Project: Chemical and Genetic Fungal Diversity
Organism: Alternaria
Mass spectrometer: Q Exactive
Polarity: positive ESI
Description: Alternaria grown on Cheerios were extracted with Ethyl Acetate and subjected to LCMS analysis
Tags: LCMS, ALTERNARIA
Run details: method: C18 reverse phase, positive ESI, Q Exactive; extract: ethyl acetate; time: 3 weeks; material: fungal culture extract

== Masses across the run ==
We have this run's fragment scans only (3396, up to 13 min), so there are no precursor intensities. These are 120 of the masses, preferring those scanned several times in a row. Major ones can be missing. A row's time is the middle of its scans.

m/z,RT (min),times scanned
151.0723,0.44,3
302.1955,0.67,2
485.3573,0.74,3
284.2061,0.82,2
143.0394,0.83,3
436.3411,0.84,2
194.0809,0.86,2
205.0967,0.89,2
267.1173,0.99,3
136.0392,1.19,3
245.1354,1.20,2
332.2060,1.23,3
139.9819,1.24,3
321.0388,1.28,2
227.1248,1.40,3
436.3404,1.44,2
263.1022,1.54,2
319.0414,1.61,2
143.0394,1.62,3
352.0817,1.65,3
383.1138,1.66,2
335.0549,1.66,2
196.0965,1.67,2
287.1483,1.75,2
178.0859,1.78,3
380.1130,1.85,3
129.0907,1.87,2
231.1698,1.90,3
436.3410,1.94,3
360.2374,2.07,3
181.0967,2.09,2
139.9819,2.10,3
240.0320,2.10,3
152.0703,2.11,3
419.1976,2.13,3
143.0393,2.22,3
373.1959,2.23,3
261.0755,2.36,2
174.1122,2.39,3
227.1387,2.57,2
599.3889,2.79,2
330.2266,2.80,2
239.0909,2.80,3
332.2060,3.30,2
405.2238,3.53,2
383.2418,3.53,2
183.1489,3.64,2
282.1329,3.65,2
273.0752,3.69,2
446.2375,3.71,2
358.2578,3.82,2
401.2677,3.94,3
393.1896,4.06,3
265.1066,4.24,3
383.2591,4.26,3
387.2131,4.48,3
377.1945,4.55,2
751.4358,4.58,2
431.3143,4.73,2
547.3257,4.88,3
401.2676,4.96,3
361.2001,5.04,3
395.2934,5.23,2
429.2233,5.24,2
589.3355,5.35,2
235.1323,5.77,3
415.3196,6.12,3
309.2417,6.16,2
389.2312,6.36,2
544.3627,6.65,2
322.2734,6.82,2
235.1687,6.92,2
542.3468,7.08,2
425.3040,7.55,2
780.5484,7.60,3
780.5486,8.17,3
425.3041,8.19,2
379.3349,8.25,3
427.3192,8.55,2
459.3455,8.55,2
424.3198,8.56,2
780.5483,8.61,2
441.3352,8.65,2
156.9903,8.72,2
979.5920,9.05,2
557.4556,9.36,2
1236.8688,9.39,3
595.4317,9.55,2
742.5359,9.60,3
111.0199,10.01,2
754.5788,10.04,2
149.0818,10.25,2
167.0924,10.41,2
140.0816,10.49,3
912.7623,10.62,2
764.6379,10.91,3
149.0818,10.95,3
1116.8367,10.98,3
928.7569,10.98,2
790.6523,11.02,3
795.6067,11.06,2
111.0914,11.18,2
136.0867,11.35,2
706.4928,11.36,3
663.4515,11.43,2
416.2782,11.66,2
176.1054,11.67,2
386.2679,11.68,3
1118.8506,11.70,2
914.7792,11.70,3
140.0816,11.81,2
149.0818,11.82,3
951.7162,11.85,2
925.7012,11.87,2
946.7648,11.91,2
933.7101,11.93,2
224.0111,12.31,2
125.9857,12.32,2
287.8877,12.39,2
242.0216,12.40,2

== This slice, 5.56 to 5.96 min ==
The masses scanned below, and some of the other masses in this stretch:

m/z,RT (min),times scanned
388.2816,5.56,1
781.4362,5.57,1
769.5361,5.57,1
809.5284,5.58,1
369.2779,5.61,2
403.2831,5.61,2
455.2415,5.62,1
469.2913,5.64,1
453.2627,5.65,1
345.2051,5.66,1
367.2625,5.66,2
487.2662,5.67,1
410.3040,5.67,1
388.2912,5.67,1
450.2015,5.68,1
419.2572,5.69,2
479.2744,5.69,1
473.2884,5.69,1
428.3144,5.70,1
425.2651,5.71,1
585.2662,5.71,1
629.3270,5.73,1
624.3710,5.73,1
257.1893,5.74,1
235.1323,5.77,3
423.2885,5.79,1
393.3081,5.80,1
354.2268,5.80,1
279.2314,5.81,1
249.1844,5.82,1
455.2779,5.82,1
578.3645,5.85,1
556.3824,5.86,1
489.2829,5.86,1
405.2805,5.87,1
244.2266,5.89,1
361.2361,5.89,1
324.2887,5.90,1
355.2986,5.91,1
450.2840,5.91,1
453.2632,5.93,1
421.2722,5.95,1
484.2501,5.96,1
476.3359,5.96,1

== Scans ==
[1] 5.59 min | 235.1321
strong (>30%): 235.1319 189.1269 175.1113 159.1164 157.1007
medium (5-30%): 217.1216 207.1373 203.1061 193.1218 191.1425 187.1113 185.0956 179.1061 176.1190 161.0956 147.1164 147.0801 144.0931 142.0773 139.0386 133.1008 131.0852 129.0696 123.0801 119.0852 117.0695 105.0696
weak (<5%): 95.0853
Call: Composition C14H19O3+; not identified further. (p = 1.00).
Peak assignments: 235.1319 = C14H19O3+ (precursor); 217.1216 = C14H17O2+ (H2O lost); 207.1373 = C13H19O2+ (CO lost); 203.1061 = C13H15O2+ (CH4O lost); 193.1218 = C12H17O2+ (C2H2O lost); 191.1425 = C13H19O+ (CO2 lost); 189.1269 = C13H17O+ (CH2O2 lost); 187.1113 = C13H15O+ (CH4O2 lost); 185.0956 = C13H13O+; 179.1061 = C11H15O2+ (C3H4O lost); 176.1190 = C12H16O+•; 175.1113 = C12H15O+ (C2H4O2 lost); 161.0956 = C11H13O+ (C3H6O2 lost); 159.1164 = C12H15+ (C2H4O3 lost); 157.1007 = C12H13+ (C2H6O3 lost); 147.1164 = C11H15+ (C3H4O3 lost); 147.0801 = C10H11O+ (C4H8O2 lost); 144.0931 = C11H12+•; 142.0773 = C11H10+•; 139.0386 = C7H7O3+ (C7H12 lost); 131.0852 = C10H11+ (C4H8O3 lost); 129.0696 = C10H9+ (C4H10O3 lost); 123.0801 = C8H11O+ (C6H8O2 lost); 119.0852 = C9H11+ (C5H8O3 lost); 117.0695 = C9H9+ (C5H10O3 lost); 105.0696 = C8H9+ (C6H10O3 lost); 95.0853 = C7H11+ (C7H8O3 lost)

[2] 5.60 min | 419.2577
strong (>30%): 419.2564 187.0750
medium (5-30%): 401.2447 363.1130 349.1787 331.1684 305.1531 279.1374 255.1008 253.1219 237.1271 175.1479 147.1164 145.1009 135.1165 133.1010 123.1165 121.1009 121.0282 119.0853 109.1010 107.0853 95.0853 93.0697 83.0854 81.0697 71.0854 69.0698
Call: Best ion formula, uncertain: C28H35O3+. This scan alone may not settle the call. (p = 0.87).
Peak assignments: 419.2564 = C28H35O3+ (precursor); 349.1787 = C23H25O3+ (C5H10 lost); 331.1684 = C23H23O2+ (C5H12O lost); 305.1531 = C21H21O2+ (C7H14O lost); 279.1374 = C19H19O2+ (C9H16O lost); 255.1008 = C16H15O3+ (C12H20 lost); 253.1219 = C17H17O2+ (C11H18O lost); 237.1271 = C17H17O+ (C11H18O2 lost); 187.0750 = C12H11O2+; 175.1479 = C13H19+; 147.1164 = C11H15+; 145.1009 = C11H13+; 135.1165 = C10H15+; 123.1165 = C9H15+; 121.0282 = C7H5O2+; 119.0853 = C9H11+; 109.1010 = C8H13+; 107.0853 = C8H11+; 95.0853 = C7H11+; 93.0697 = C7H9+; 83.0854 = C6H11+; 81.0697 = C6H9+; 71.0854 = C5H11+; 69.0698 = C5H9+

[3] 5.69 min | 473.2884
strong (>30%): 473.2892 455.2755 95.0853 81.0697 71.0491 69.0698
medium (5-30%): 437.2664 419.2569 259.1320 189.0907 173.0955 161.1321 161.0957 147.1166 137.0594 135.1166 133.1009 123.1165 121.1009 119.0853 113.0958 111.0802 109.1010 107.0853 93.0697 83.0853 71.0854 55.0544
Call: Losses from the precursor: 2 H2O to 437.2664, 3 H2O to 419.2569. Fragments with one fitting formula: 161.1321 C12H17+, 147.1166 C11H15+, 135.1166 C10H15+, 123.1165 C9H15+, 119.0853 C9H11+, 113.0958 C7H13O+, 111.0802 C7H11O+, 109.1010 C8H13+, 107.0853 C8H11+, 95.0853 C7H11+, 93.0697 C7H9+, 83.0853 C6H11+, 81.0697 C6H9+, 71.0854 C5H11+, 71.0491 C4H7O+, 69.0698 C5H9+, 55.0544 C4H7+.

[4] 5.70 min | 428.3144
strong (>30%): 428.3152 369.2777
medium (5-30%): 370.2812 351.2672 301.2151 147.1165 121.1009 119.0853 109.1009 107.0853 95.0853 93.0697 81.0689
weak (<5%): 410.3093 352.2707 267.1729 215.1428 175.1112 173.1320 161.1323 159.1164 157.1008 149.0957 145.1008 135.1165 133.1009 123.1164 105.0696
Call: Composition C27H42NO3+; not identified further. (p = 0.93).
Peak assignments: 428.3152 = C27H42NO3+ (precursor); 369.2777 = C25H37O2+ (C2H5NO lost); 351.2672 = C25H35O+ (C2H7NO2 lost); 301.2151 = C20H29O2+ (C7H13NO lost); 267.1729 = C19H23O+ (C8H19NO2 lost); 215.1428 = C15H19O+; 175.1112 = C12H15O+; 173.1320 = C13H17+; 161.1323 = C12H17+; 159.1164 = C12H15+; 157.1008 = C12H13+; 149.0957 = C10H13O+; 147.1165 = C11H15+; 145.1008 = C11H13+; 135.1165 = C10H15+; 123.1164 = C9H15+; 119.0853 = C9H11+; 109.1009 = C8H13+; 107.0853 = C8H11+; 105.0696 = C8H9+; 95.0853 = C7H11+; 93.0697 = C7H9+; 81.0689 = C6H9+

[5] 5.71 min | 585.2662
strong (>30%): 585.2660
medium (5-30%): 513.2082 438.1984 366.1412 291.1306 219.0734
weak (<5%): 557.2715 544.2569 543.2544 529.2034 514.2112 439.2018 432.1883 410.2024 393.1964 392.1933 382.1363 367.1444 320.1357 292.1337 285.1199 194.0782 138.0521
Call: Likely formula C31H38N4O6 ([M+Na]+, ion C31H38N4NaO6+). (p = 0.98).
Peak assignments: 585.2660 = C31H38N4NaO6+ (precursor); 557.2715 = C30H38N4NaO5+ (CO lost); 529.2034 = C27H30N4NaO6+ (C4H8 lost); 513.2082 = C27H30N4NaO5+ (C4H8O lost); 438.1984 = C22H29N3NaO5+ (C9H9NO lost); 392.1933 = C21H27N3NaO3+ (C10H11NO3 lost); 382.1363 = C18H21N3NaO5+; 366.1412 = C18H21N3NaO4+; 320.1357 = C17H19N3NaO2+; 291.1306 = C13H20N2NaO4+; 285.1199 = C14H18N2NaO3+; 219.0734 = C9H12N2NaO3+; 194.0782 = C8H13NNaO3+; 138.0521 = C5H9NNaO2+

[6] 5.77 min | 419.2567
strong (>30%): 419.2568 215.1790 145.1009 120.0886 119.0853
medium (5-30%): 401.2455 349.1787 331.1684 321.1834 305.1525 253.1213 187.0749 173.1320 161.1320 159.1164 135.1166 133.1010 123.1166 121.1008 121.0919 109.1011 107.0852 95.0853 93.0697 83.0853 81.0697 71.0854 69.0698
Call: Composition C28H35O3+; not identified further. (p = 0.96).
Peak assignments: 419.2568 = C28H35O3+ (precursor); 401.2455 = C28H33O2+ (H2O lost); 349.1787 = C23H25O3+ (C5H10 lost); 331.1684 = C23H23O2+ (C5H12O lost); 321.1834 = C22H25O2+ (C6H10O lost); 305.1525 = C21H21O2+ (C7H14O lost); 253.1213 = C17H17O2+ (C11H18O lost); 215.1790 = C16H23+; 187.0749 = C12H11O2+; 173.1320 = C13H17+; 161.1320 = C12H17+; 159.1164 = C12H15+; 145.1009 = C11H13+; 135.1166 = C10H15+; 123.1166 = C9H15+; 119.0853 = C9H11+; 109.1011 = C8H13+; 107.0852 = C8H11+; 95.0853 = C7H11+; 93.0697 = C7H9+; 83.0853 = C6H11+; 81.0697 = C6H9+; 71.0854 = C5H11+; 69.0698 = C5H9+

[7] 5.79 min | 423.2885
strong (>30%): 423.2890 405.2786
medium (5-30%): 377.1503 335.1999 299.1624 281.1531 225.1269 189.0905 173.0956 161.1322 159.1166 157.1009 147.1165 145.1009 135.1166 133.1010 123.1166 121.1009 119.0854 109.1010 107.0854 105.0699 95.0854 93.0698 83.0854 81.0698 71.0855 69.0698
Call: Composition C28H39O3+; not identified further. (p = 1.00).
Peak assignments: 423.2890 = C28H39O3+ (precursor); 405.2786 = C28H37O2+ (H2O lost); 335.1999 = C23H27O2+ (C5H12O lost); 299.1624 = C19H23O3+ (C9H16 lost); 281.1531 = C19H21O2+ (C9H18O lost); 225.1269 = C16H17O+ (C12H22O2 lost); 189.0905 = C12H13O2+; 173.0956 = C12H13O+; 161.1322 = C12H17+; 159.1166 = C12H15+; 157.1009 = C12H13+; 147.1165 = C11H15+; 145.1009 = C11H13+; 135.1166 = C10H15+; 123.1166 = C9H15+; 119.0854 = C9H11+; 109.1010 = C8H13+; 107.0854 = C8H11+; 105.0699 = C8H9+; 95.0854 = C7H11+; 93.0698 = C7H9+; 83.0854 = C6H11+; 81.0698 = C6H9+; 71.0855 = C5H11+; 69.0698 = C5H9+

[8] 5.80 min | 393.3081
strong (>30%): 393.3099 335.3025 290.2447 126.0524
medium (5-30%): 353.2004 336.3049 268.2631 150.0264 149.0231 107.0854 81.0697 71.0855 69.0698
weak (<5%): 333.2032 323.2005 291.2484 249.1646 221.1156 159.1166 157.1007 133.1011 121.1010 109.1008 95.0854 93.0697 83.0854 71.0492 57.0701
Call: Tentatively Myristamidopropyl betaine, CCCCCCCCCCCCCC(=O)NCCC[N+](C)(C)CC(=O)[O-] or a related isomer (C21H42N2O3, [M+Na]+). Another ion of the same compound would help confirm this. (p = 0.69).
Peak assignments: 393.3099 = C21H42N2NaO3+ (precursor); 335.3025 = C19H40N2NaO+ (C2H2O2 lost); 290.2447 = C17H33NNaO+ (C4H9NO2 lost); 268.2631 = C17H34NO+ (C4H8NNaO2 lost); 159.1166 = C12H15+; 157.1007 = C12H13+; 126.0524 = C4H9NNaO2+; 109.1008 = C8H13+; 107.0854 = C8H11+; 95.0854 = C7H11+; 93.0697 = C7H9+; 83.0854 = C6H11+; 81.0697 = C6H9+; 71.0855 = C5H11+; 71.0492 = C4H7O+; 69.0698 = C5H9+; 57.0701 = C4H9+

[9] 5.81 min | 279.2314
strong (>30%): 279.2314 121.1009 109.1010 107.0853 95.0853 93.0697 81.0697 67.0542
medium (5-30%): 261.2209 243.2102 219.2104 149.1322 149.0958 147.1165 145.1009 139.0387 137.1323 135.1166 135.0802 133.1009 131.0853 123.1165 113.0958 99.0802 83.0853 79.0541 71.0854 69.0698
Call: Composition C18H31O2+; not identified further. (p = 1.00).
Peak assignments: 279.2314 = C18H31O2+ (precursor); 261.2209 = C18H29O+ (H2O lost); 243.2102 = C18H27+ (2 H2O lost); 219.2104 = C16H27+ (C2H4O2 lost); 149.1322 = C11H17+ (C7H14O2 lost); 149.0958 = C10H13O+ (C8H18O lost); 147.1165 = C11H15+ (C7H16O2 lost); 145.1009 = C11H13+; 137.1323 = C10H17+ (C8H14O2 lost); 135.1166 = C10H15+ (C8H16O2 lost); 135.0802 = C9H11O+ (C9H20O lost); 131.0853 = C10H11+; 123.1165 = C9H15+ (C9H16O2 lost); 113.0958 = C7H13O+ (C11H18O lost); 109.1010 = C8H13+ (C10H18O2 lost); 107.0853 = C8H11+ (C10H20O2 lost); 99.0802 = C6H11O+ (C12H20O lost); 95.0853 = C7H11+ (C11H20O2 lost); 93.0697 = C7H9+ (C11H22O2 lost); 83.0853 = C6H11+ (C12H20O2 lost); 81.0697 = C6H9+ (C12H22O2 lost); 79.0541 = C6H7+; 71.0854 = C5H11+; 69.0698 = C5H9+; 67.0542 = C5H7+

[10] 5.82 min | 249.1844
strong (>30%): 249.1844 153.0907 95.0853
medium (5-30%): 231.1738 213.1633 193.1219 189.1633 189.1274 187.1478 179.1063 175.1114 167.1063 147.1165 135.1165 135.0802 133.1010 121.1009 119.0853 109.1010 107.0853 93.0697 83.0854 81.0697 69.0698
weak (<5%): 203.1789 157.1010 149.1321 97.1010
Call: Composition C16H25O2+; not identified further. (p = 1.00).
Peak assignments: 249.1844 = C16H25O2+ (precursor); 231.1738 = C16H23O+ (H2O lost); 213.1633 = C16H21+ (2 H2O lost); 203.1789 = C15H23+ (CH2O2 lost); 193.1219 = C12H17O2+ (C4H8 lost); 189.1633 = C14H21+ (C2H4O2 lost); 189.1274 = C13H17O+ (C3H8O lost); 187.1478 = C14H19+ (C2H6O2 lost); 179.1063 = C11H15O2+ (C5H10 lost); 175.1114 = C12H15O+ (C4H10O lost); 167.1063 = C10H15O2+ (C6H10 lost); 153.0907 = C9H13O2+ (C7H12 lost); 149.1321 = C11H17+ (C5H8O2 lost); 147.1165 = C11H15+ (C5H10O2 lost); 135.1165 = C10H15+ (C6H10O2 lost); 135.0802 = C9H11O+ (C7H14O lost); 119.0853 = C9H11+ (C7H14O2 lost); 109.1010 = C8H13+ (C8H12O2 lost); 107.0853 = C8H11+ (C8H14O2 lost); 97.1010 = C7H13+ (C9H12O2 lost); 95.0853 = C7H11+ (C9H14O2 lost); 93.0697 = C7H9+ (C9H16O2 lost); 83.0854 = C6H11+ (C10H14O2 lost); 81.0697 = C6H9+ (C10H16O2 lost); 69.0698 = C5H9+ (C11H16O2 lost)

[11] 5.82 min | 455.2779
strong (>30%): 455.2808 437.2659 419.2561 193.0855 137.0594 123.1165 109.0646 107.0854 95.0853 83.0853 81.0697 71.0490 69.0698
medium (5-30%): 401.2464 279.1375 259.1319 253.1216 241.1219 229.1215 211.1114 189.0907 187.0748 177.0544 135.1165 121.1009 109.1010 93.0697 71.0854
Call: Composition C28H39O5+; not identified further. (p = 0.94).
Peak assignments: 455.2808 = C28H39O5+ (precursor); 419.2561 = C28H35O3+ (2 H2O lost); 401.2464 = C28H33O2+ (3 H2O lost); 279.1375 = C19H19O2+ (C9H20O3 lost); 259.1319 = C16H19O3+ (C12H20O2 lost); 253.1216 = C17H17O2+; 241.1219 = C16H17O2+; 229.1215 = C15H17O2+; 211.1114 = C15H15O+; 193.0855 = C11H13O3+; 189.0907 = C12H13O2+; 187.0748 = C12H11O2+; 177.0544 = C10H9O3+; 137.0594 = C8H9O2+; 135.1165 = C10H15+; 123.1165 = C9H15+; 109.1010 = C8H13+; 109.0646 = C7H9O+; 107.0854 = C8H11+; 95.0853 = C7H11+; 93.0697 = C7H9+; 83.0853 = C6H11+; 81.0697 = C6H9+; 71.0854 = C5H11+; 71.0490 = C4H7O+; 69.0698 = C5H9+

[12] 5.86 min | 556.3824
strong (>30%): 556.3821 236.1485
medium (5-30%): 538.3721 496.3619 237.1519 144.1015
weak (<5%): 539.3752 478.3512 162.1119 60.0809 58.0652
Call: Best ion formula, uncertain: C30H54NO8+. Another ion of the same compound would help confirm this. (p = 0.56).
Peak assignments: 556.3821 = C30H54NO8+ (precursor); 538.3721 = C30H52NO7+ (H2O lost); 496.3619 = C28H50NO6+ (C2H4O2 lost); 236.1485 = C10H22NO5+; 144.1015 = C7H14NO2+; 58.0652 = C3H8N+

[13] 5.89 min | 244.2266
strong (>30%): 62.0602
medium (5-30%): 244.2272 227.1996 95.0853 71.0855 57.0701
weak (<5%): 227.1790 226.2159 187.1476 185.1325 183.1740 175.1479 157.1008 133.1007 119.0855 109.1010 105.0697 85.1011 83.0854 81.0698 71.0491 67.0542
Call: N-acylethanolamine; NAE 12:0; C14H29NO2; [M+H]+. The spectrum gives chain length, not branching or attachment site.
Peak assignments: 244.2272 = C14H30NO2+ (precursor); 227.1996 = C14H27O2+ (NH3 lost); 109.1010 = C8H13+; 105.0697 = C8H9+; 95.0853 = C7H11+; 85.1011 = C6H13+ (C8H17NO2 lost); 71.0855 = C5H11+ (C9H19NO2 lost); 62.0602 = C2H8NO+ (C12H22O lost); 57.0701 = C4H9+ (C10H21NO2 lost)

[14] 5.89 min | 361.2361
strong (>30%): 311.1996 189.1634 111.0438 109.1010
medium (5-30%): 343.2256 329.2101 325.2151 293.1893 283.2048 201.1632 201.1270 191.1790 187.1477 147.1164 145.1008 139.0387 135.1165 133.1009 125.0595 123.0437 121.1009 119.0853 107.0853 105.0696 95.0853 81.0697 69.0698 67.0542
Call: Composition C22H33O4+; not identified further. (p = 1.00).
Peak assignments: 343.2256 = C22H31O3+ (H2O lost); 329.2101 = C21H29O3+ (CH4O lost); 325.2151 = C22H29O2+ (2 H2O lost); 311.1996 = C21H27O2+; 293.1893 = C21H25O+; 283.2048 = C20H27O+ (C2H6O3 lost); 201.1632 = C15H21+ (C7H12O4 lost); 201.1270 = C14H17O+ (C8H16O3 lost); 191.1790 = C14H23+ (C8H10O4 lost); 189.1634 = C14H21+ (C8H12O4 lost); 187.1477 = C14H19+ (C8H14O4 lost); 147.1164 = C11H15+; 145.1008 = C11H13+; 139.0387 = C7H7O3+; 135.1165 = C10H15+; 125.0595 = C7H9O2+; 123.0437 = C7H7O2+; 119.0853 = C9H11+; 111.0438 = C6H7O2+; 109.1010 = C8H13+; 107.0853 = C8H11+; 105.0696 = C8H9+; 95.0853 = C7H11+; 81.0697 = C6H9+; 69.0698 = C5H9+; 67.0542 = C5H7+

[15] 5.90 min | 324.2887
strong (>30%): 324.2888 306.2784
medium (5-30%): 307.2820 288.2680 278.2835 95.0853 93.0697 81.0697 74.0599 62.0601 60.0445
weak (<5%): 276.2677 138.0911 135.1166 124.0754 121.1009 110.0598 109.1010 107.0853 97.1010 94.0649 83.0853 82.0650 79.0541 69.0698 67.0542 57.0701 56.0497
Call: Composition C20H38NO2+; not identified further. (p = 1.00).
Peak assignments: 324.2888 = C20H38NO2+ (precursor); 306.2784 = C20H36NO+ (H2O lost); 288.2680 = C20H34N+ (2 H2O lost); 278.2835 = C19H36N+ (CH2O2 lost); 276.2677 = C19H34N+ (CH4O2 lost); 107.0853 = C8H11+; 95.0853 = C7H11+; 94.0649 = C6H8N+; 93.0697 = C7H9+; 81.0697 = C6H9+; 74.0599 = C3H8NO+; 67.0542 = C5H7+; 62.0601 = C2H8NO+; 60.0445 = C2H6NO+

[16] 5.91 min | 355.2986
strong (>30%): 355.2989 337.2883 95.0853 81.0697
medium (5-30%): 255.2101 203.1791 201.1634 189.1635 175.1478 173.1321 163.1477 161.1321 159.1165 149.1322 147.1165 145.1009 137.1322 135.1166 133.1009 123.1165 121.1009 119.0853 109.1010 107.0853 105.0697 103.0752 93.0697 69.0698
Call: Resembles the [M+H-H2O]+ spectrum of 7alpha-Hydroxycholesterol (CC(C)CCCC(C)C1CCC2C3C(O)C=C4CC(O)CCC4(C)C3CCC12C, m/z 385.3465); the precursor differs by -C2H6. 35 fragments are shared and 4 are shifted. Ion formula C25H39O+. The formula is firmer than the structure.
Peak assignments: 355.2989 = C25H39O+ (precursor); 337.2883 = C25H37+ (H2O lost); 255.2101 = C19H27+ (C6H12O lost); 203.1791 = C15H23+ (C10H16O lost); 201.1634 = C15H21+ (C10H18O lost); 189.1635 = C14H21+ (C11H18O lost); 175.1478 = C13H19+ (C12H20O lost); 173.1321 = C13H17+ (C12H22O lost); 163.1477 = C12H19+ (C13H20O lost); 161.1321 = C12H17+ (C13H22O lost); 159.1165 = C12H15+ (C13H24O lost); 149.1322 = C11H17+; 147.1165 = C11H15+; 145.1009 = C11H13+; 137.1322 = C10H17+; 135.1166 = C10H15+; 123.1165 = C9H15+; 119.0853 = C9H11+; 109.1010 = C8H13+; 107.0853 = C8H11+; 105.0697 = C8H9+; 95.0853 = C7H11+; 93.0697 = C7H9+; 81.0697 = C6H9+; 69.0698 = C5H9+

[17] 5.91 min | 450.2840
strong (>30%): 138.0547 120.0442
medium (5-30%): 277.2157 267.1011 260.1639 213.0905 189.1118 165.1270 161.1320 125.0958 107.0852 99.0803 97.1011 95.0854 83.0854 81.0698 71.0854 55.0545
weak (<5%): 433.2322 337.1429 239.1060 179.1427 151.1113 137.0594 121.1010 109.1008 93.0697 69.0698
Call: Likely formula C25H39NO6 ([M+H]+, ion C25H40NO6+). (p = 0.94).
Peak assignments: 277.2157 = C18H29O2+ (C7H11NO4 lost); 260.1639 = C16H22NO2+ (C9H18O4 lost); 213.0905 = C14H13O2+; 189.1118 = C9H17O4+; 179.1427 = C12H19O+; 165.1270 = C11H17O+; 161.1320 = C12H17+; 151.1113 = C10H15O+; 138.0547 = C7H8NO2+; 137.0594 = C8H9O2+; 125.0958 = C8H13O+; 120.0442 = C7H6NO+; 109.1008 = C8H13+; 107.0852 = C8H11+; 99.0803 = C6H11O+; 97.1011 = C7H13+; 95.0854 = C7H11+; 93.0697 = C7H9+; 83.0854 = C6H11+; 81.0698 = C6H9+; 71.0854 = C5H11+; 69.0698 = C5H9+; 55.0545 = C4H7+

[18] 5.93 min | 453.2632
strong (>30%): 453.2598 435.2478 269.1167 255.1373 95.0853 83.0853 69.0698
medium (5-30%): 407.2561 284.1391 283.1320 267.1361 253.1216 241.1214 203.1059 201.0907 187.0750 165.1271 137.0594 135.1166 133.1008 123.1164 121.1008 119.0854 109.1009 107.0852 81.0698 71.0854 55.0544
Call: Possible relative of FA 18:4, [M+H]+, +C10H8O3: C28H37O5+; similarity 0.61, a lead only. Candidate ion formulas, none certain: C28H37O5+ 0.77. Assuming C28H37O5+: peaks explained: 407.2561 C27H35O3+, 283.1320 C18H19O3+, 269.1167 C17H17O3+, 255.1373 C17H19O2+, 253.1216 C17H17O2+, 241.1214 C16H17O2+, 203.1059 C13H15O2+, 201.0907 C13H13O2+, 187.0750 C12H11O2+, 165.1271 C11H17O+, 137.0594 C8H9O2+, 135.1166 C10H15+, 123.1164 C9H15+, 119.0854 C9H11+, 109.1009 C8H13+, 107.0852 C8H11+, 95.0853 C7H11+, 83.0853 C6H11+, 81.0698 C6H9+, 71.0854 C5H11+, 69.0698 C5H9+, 55.0544 C4H7+.

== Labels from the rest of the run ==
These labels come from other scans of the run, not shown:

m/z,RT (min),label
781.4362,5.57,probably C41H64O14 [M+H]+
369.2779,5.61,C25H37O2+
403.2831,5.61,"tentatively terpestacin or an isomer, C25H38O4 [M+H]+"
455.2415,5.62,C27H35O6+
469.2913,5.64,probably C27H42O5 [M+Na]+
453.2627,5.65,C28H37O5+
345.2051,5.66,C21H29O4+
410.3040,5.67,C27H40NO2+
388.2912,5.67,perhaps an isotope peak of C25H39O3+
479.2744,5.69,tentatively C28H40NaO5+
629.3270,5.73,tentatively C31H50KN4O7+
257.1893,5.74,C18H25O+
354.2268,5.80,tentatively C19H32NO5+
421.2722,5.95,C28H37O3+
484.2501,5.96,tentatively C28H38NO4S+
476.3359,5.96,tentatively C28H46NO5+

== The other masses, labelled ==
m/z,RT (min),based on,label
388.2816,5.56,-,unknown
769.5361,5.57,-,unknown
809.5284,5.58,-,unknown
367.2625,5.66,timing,probably [M+H-2H2O]+ of the molecule that gives 403.2831 (tentatively terpestacin or an isomer)
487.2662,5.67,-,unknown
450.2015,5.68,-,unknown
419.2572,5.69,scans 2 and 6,tentatively C28H35O3+
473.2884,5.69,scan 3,unknown
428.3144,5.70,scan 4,C27H42NO3+
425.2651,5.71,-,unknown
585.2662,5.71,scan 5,probably C31H38N4O6 [M+Na]+
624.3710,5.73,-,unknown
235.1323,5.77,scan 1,C14H19O3+
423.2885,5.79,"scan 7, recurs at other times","C28H39O3+ (perhaps background, or a peak's tail)"
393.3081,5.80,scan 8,"tentatively Myristamidopropyl betaine or an isomer, C21H42N2O3 [M+Na]+, usually a lab contaminant"
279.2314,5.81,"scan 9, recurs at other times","C18H31O2+ (perhaps background, or a peak's tail)"
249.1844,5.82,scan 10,C16H25O2+
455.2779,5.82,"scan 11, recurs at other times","C28H39O5+ (perhaps background, or a peak's tail)"
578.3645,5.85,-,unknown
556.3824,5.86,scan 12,tentatively C30H54NO8+
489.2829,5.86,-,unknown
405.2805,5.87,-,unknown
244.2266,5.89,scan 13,"NAE 12:0, C14H29NO2 [M+H]+"
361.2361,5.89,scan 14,C22H33O4+
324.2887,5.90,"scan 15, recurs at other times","C20H38NO2+ (perhaps background, or a peak's tail)"
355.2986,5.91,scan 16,C25H39O+
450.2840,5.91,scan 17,probably C25H39NO6 [M+H]+
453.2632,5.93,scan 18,unknown

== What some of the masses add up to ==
- At 5.61 min, 2 masses probably come from one molecule, tentatively terpestacin or an isomer (C25H38O4): 403.2831 [M+H]+ and 367.2625 [M+H-2H2O]+.